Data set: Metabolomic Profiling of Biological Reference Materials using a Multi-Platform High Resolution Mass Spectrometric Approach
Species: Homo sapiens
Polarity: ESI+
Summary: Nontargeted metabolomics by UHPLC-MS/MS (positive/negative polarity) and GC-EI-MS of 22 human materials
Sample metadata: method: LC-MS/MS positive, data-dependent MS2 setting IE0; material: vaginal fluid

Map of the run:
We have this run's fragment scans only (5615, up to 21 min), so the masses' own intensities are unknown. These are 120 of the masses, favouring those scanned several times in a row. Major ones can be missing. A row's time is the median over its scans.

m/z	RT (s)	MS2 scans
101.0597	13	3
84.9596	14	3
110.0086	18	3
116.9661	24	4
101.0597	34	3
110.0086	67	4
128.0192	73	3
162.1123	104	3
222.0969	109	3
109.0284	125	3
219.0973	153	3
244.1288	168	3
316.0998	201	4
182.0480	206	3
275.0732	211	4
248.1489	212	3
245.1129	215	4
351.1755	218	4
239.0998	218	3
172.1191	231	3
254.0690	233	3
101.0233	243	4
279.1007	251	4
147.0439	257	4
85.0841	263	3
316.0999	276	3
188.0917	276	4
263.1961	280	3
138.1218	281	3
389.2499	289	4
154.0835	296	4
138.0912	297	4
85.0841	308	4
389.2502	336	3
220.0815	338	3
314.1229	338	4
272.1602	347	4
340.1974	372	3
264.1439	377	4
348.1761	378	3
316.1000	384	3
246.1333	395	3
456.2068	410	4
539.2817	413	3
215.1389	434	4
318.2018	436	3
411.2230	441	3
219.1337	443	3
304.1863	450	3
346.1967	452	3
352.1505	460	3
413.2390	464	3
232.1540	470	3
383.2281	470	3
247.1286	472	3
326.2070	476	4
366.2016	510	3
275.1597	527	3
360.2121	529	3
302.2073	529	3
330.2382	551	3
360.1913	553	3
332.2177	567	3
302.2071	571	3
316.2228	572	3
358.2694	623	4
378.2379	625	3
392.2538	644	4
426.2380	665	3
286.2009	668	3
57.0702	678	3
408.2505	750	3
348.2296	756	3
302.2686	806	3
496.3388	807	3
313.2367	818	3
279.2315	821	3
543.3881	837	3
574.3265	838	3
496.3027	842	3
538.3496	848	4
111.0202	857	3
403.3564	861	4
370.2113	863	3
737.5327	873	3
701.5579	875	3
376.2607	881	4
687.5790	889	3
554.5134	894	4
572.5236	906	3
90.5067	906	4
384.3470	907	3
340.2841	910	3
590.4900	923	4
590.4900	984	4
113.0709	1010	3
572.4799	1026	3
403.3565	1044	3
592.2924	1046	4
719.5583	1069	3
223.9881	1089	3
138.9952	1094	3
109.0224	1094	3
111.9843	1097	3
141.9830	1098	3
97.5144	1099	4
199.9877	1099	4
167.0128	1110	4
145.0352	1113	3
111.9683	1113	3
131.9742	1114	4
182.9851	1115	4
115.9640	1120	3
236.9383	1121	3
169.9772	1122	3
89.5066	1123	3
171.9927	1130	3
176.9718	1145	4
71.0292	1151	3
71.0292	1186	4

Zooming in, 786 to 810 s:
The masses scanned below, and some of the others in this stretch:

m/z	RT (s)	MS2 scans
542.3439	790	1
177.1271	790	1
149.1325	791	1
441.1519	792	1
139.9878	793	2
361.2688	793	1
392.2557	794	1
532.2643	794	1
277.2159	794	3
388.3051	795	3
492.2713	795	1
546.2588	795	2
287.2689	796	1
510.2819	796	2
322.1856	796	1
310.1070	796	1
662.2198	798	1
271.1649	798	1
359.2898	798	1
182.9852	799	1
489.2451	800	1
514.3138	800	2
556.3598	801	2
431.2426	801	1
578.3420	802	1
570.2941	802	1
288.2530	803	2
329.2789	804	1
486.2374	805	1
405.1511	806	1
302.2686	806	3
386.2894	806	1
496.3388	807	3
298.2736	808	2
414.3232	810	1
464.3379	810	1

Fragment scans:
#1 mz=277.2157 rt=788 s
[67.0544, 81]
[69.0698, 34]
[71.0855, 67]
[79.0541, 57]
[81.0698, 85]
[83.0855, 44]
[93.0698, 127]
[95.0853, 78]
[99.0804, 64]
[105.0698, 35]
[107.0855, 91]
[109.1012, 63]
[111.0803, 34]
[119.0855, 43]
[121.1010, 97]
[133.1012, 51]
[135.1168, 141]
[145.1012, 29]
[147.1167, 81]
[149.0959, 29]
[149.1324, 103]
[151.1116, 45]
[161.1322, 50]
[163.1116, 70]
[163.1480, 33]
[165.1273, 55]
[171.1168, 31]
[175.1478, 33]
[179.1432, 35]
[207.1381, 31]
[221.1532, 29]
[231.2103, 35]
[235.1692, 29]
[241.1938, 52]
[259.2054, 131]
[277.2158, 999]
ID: Composition C18H29O2+; not identified further. Confidence 1.00. Likely class: Fatty Acyls.
Peaks: 67.0544 = C5H7+; 69.0698 = C5H9+; 71.0855 = C5H11+; 79.0541 = C6H7+; 81.0698 = C6H9+; 83.0855 = C6H11+; 93.0698 = C7H9+; 95.0853 = C7H11+; 99.0804 = C6H11O+; 105.0698 = C8H9+; 107.0855 = C8H11+; 109.1012 = C8H13+; 111.0803 = C7H11O+; 119.0855 = C9H11+; 121.1010 = C9H13+; 133.1012 = C10H13+; 135.1168 = C10H15+; 145.1012 = C11H13+; 147.1167 = C11H15+; 149.0959 = C10H13O+; 149.1324 = C11H17+; 151.1116 = C10H15O+; 161.1322 = C12H17+; 163.1116 = C11H15O+; 163.1480 = C12H19+; 165.1273 = C11H17O+; 175.1478 = C13H19+; 179.1432 = C12H19O+ (loss of C6H10O); 207.1381 = C13H19O2+ (loss of C5H10); 221.1532 = C14H21O2+ (loss of C4H8); 231.2103 = C17H27+ (loss of CH2O2); 235.1692 = C15H23O2+ (loss of C3H6); 259.2054 = C18H27O+ (loss of H2O); 277.2158 = precursor

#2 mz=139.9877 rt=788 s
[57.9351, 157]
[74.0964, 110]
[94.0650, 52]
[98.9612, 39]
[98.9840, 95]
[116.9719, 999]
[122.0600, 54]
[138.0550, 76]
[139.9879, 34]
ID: Reads as inorganic or metal-containing ion. Confidence 0.80.

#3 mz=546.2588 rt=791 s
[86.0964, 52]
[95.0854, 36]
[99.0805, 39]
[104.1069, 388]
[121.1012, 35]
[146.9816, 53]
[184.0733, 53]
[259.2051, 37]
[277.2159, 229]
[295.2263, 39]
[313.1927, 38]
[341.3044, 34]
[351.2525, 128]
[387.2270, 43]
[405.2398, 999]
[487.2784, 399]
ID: Precursor loses C2H8NO4P to 405.2398. Fragments with one fitting formula: 104.1069 C5H14NO+, 86.0964 C5H12N+. Commonly read as 104.1069 (choline), though other structures fit.

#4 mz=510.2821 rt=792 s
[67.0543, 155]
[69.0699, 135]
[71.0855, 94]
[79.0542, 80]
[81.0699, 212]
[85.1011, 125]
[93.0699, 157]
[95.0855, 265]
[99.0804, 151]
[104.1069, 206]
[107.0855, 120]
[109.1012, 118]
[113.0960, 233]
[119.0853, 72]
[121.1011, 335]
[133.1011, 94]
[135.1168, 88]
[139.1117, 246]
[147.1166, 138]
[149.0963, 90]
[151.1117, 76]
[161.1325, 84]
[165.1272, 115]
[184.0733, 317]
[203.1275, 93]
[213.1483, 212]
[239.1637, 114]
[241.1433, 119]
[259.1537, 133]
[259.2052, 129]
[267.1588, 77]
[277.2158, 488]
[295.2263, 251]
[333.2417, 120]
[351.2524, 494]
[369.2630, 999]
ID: Composition C23H45NO9P+; not identified further. Confidence 0.96. Likely class: Glycerophospholipids. Another ion of the same compound would help confirm this.
Peaks: 67.0543 = C5H7+; 69.0699 = C5H9+; 71.0855 = C5H11+; 79.0542 = C6H7+; 81.0699 = C6H9+; 85.1011 = C6H13+; 93.0699 = C7H9+; 95.0855 = C7H11+; 99.0804 = C6H11O+; 104.1069 = C5H14NO+; 107.0855 = C8H11+; 109.1012 = C8H13+; 113.0960 = C7H13O+; 119.0853 = C9H11+; 121.1011 = C9H13+; 133.1011 = C10H13+; 135.1168 = C10H15+; 139.1117 = C9H15O+; 147.1166 = C11H15+; 149.0963 = C10H13O+; 151.1117 = C10H15O+; 161.1325 = C12H17+; 165.1272 = C11H17O+; 184.0733 = C5H15NO4P+; 203.1275 = C10H19O4+; 213.1483 = C12H21O3+; 239.1637 = C14H23O3+; 241.1433 = C13H21O4+; 259.1537 = C13H23O5+; 259.2052 = C18H27O+; 267.1588 = C15H23O4+; 277.2158 = C18H29O2+; 295.2263 = C18H31O3+; 333.2417 = C21H33O3+; 351.2524 = C21H35O4+; 369.2630 = C21H37O5+

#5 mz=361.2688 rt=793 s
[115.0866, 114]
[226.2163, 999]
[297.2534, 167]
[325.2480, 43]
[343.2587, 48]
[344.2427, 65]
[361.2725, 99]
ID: [M+H]+ of C18H36N2O5; a weak lead is CCCCCCCCCCCC(=O)NCCN(CC(=O)O)C(O)CO or something close to it. Confidence 0.50.
Peaks: 115.0866 = C5H11N2O+; 226.2163 = C14H28NO+; 297.2534 = C17H33N2O2+ (loss of CH2O2 + H2O); 325.2480 = C18H33N2O3+ (loss of 2 H2O); 343.2587 = C18H35N2O4+ (loss of H2O); 344.2427 = C18H34NO5+ (loss of NH3); 361.2725 = precursor

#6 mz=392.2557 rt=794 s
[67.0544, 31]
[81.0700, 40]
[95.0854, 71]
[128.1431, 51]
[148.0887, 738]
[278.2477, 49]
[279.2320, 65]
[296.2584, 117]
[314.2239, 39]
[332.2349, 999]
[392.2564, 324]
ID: Tentative formulas, best first: C19H39NO5P+, score 0.20. Precursor loses C2H4O2 to 332.2349. Fragments with one fitting formula: 128.1431 C8H18N+, 95.0854 C7H11+.

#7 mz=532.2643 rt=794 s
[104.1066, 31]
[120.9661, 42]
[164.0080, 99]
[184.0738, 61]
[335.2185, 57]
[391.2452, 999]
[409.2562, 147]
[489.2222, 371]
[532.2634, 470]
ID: Composition C23H44NNaO9P+; not identified further. Confidence 0.98. Likely class: Glycerophospholipids.
Peaks: 164.0080 = C2H8NNaO4P+; 335.2185 = C18H32NaO4+; 391.2452 = C21H36NaO5+; 409.2562 = C21H38NaO6+; 489.2222 = C21H39NaO9P+ (loss of C2H5N); 532.2634 = precursor

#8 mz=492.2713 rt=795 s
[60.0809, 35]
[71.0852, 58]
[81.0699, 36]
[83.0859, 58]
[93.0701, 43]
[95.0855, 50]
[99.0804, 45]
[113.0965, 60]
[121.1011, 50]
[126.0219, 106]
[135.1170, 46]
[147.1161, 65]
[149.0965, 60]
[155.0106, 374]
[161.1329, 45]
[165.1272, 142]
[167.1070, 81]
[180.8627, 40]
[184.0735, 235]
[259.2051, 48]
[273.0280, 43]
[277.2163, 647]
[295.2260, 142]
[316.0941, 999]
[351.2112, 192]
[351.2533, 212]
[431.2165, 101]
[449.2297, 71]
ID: Precursor loses C2H8NO4P to 351.2533. Fragments with one fitting formula: 167.1070 C10H15O2+, 165.1272 C11H17O+, 149.0965 C10H13O+, 113.0965 C7H13O+, 95.0855 C7H11+, 83.0859 C6H11+, 71.0852 C5H11+.

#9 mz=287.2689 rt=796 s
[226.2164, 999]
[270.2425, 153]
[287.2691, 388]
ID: C16H35N2O2+; most likely C16H34N2O2 as [M+H]+. No structure assigned. Confidence 0.99.
Structure candidates for C16H34N2O2 [M+H]+, most likely first: 0.23 N-[2-(2-hydroxyethylamino)ethyl]dodecanamide, CCCCCCCCCCCC(=O)NCCNCCO; 0.77 other
Peaks: 226.2164 = C14H28NO+ (loss of C2H7NO); 270.2425 = C16H32NO2+ (loss of NH3); 287.2691 = precursor

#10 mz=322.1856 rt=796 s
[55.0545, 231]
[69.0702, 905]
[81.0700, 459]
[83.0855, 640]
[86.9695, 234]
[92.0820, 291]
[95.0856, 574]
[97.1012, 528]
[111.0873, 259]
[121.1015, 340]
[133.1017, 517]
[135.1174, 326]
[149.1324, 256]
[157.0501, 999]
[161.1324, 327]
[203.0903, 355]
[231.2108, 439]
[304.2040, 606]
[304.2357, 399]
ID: Best ion formula, uncertain: C14H28NO7+. The call may need more than this one scan. Confidence 0.70.
Peaks: 55.0545 = C4H7+; 69.0702 = C5H9+; 81.0700 = C6H9+; 83.0855 = C6H11+; 95.0856 = C7H11+; 97.1012 = C7H13+; 121.1015 = C9H13+; 133.1017 = C10H13+; 135.1174 = C10H15+; 149.1324 = C11H17+; 157.0501 = C7H9O4+; 161.1324 = C12H17+

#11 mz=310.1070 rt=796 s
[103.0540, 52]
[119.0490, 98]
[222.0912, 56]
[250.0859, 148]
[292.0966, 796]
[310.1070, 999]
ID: Tentatively O=C(O)CCc1nc(-c2ccc(O)cc2)c(-c2ccccc2)o1 (C18H15NO4, [M+H]+). Confidence 0.53. Likely class: Azoles.
Structure candidates for C18H15NO4 [M+H]+, most likely first: 0.53 O=C(O)CCc1nc(-c2ccc(O)cc2)c(-c2ccccc2)o1; 0.11 O=C(O)CCc1nc(-c2ccccc2)c(-c2ccc(O)cc2)o1; 0.36 other
Peaks: 103.0540 = C8H7+; 119.0490 = C8H7O+; 222.0912 = C15H12NO+ (loss of C3H4O3); 250.0859 = C16H12NO2+ (loss of C2H4O2); 292.0966 = C18H14NO3+ (loss of H2O); 310.1070 = precursor

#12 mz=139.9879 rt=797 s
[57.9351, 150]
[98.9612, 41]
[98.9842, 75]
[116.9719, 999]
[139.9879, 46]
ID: Reads as inorganic or metal-containing ion. Confidence 0.80.

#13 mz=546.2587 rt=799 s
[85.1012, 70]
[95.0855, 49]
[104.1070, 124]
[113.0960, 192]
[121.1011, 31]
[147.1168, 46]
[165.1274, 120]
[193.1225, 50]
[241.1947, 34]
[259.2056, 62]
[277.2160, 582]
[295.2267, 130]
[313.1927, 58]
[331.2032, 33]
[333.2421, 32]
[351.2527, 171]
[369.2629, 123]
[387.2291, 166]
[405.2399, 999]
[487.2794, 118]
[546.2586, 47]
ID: Precursor loses C2H8NO4P to 405.2399. Fragments with one fitting formula: 165.1274 C11H17O+, 113.0960 C7H13O+, 104.1070 C5H14NO+, 85.1012 C6H13+.

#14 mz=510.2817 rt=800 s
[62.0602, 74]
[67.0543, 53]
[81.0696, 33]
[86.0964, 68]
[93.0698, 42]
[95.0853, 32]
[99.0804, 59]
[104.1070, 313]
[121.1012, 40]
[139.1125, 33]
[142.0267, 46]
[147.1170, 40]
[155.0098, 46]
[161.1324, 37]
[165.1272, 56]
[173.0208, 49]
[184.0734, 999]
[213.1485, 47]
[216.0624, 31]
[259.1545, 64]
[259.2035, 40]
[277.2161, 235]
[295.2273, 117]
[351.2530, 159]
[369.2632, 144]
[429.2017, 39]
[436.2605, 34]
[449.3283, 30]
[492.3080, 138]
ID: Tentative formulas, best first: C23H45NO9P+, score 0.44; C28H41NNaO6+, score 0.11. Precursor loses C2H8NO4P to 369.2632. Fragments with one fitting formula: 165.1272 C11H17O+, 104.1070 C5H14NO+, 99.0804 C6H11O+, 86.0964 C5H12N+, 67.0543 C5H7+, 62.0602 C2H8NO+. Commonly read as 104.1070 (choline), though other structures fit.

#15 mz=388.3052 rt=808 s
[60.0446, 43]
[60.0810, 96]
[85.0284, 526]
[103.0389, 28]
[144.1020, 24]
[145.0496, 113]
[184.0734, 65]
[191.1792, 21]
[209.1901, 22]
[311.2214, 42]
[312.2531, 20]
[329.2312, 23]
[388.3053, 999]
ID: Level 3: CAR 14:0;O | C21H41NO5 | [M+H]+. The places of the oxygens and of any double bond are not determined.
Peaks: 60.0446 = C2H6NO+; 60.0810 = C3H10N+; 85.0284 = C4H5O2+; 103.0389 = C4H7O3+; 144.1020 = C7H14NO2+; 145.0496 = C6H9O4+; 209.1901 = C14H25O+; 311.2214 = C18H31O4+; 329.2312 = C18H33O5+ (loss of C3H9N); 388.3053 = precursor

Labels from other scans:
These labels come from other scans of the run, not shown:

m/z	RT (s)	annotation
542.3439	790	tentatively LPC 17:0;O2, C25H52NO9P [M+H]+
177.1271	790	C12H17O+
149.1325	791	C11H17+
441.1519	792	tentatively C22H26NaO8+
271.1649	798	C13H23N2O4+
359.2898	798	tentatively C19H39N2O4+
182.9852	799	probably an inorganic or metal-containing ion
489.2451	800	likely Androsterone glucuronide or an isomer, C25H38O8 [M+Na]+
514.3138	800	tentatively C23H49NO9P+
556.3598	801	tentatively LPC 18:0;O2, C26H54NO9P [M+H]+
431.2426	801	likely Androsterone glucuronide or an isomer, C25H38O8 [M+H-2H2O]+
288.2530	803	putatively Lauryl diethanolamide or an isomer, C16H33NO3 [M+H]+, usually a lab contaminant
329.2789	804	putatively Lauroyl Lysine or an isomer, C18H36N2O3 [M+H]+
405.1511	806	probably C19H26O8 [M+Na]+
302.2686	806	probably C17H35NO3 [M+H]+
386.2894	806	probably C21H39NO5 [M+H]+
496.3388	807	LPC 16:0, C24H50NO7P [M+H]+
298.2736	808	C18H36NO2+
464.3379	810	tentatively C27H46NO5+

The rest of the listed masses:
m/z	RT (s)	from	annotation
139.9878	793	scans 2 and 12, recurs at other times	probably an inorganic or metal-containing ion (perhaps background, or a peak's tail)
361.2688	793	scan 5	tentatively CCCCCCCCCCCC(=O)NCCN(CC(=O)O)C(O)CO or an isomer, C18H36N2O5 [M+H]+
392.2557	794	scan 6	not assigned
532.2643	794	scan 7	C23H44NNaO9P+
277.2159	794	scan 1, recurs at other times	C18H29O2+ (perhaps background, or a peak's tail)
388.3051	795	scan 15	CAR 14:0;O, C21H41NO5 [M+H]+
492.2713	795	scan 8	not assigned
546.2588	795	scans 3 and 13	not assigned
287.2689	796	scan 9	probably C16H34N2O2 [M+H]+
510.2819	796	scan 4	probably C23H45NO9P+
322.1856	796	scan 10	tentatively C14H28NO7+
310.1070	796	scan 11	tentatively O=C(O)CCc1nc(-c2ccc(O)cc2)c(-c2ccccc2)o1, C18H15NO4 [M+H]+
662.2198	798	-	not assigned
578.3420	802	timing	probably [M+Na]+ of the molecule that gives 556.3598 (tentatively LPC 18:0;O2)
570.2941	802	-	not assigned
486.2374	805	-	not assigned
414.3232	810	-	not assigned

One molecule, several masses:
- At 801 s, 2 masses probably come from one molecule, tentatively LPC 18:0;O2 (C26H54NO9P): 556.3598 [M+H]+ and 578.3420 [M+Na]+.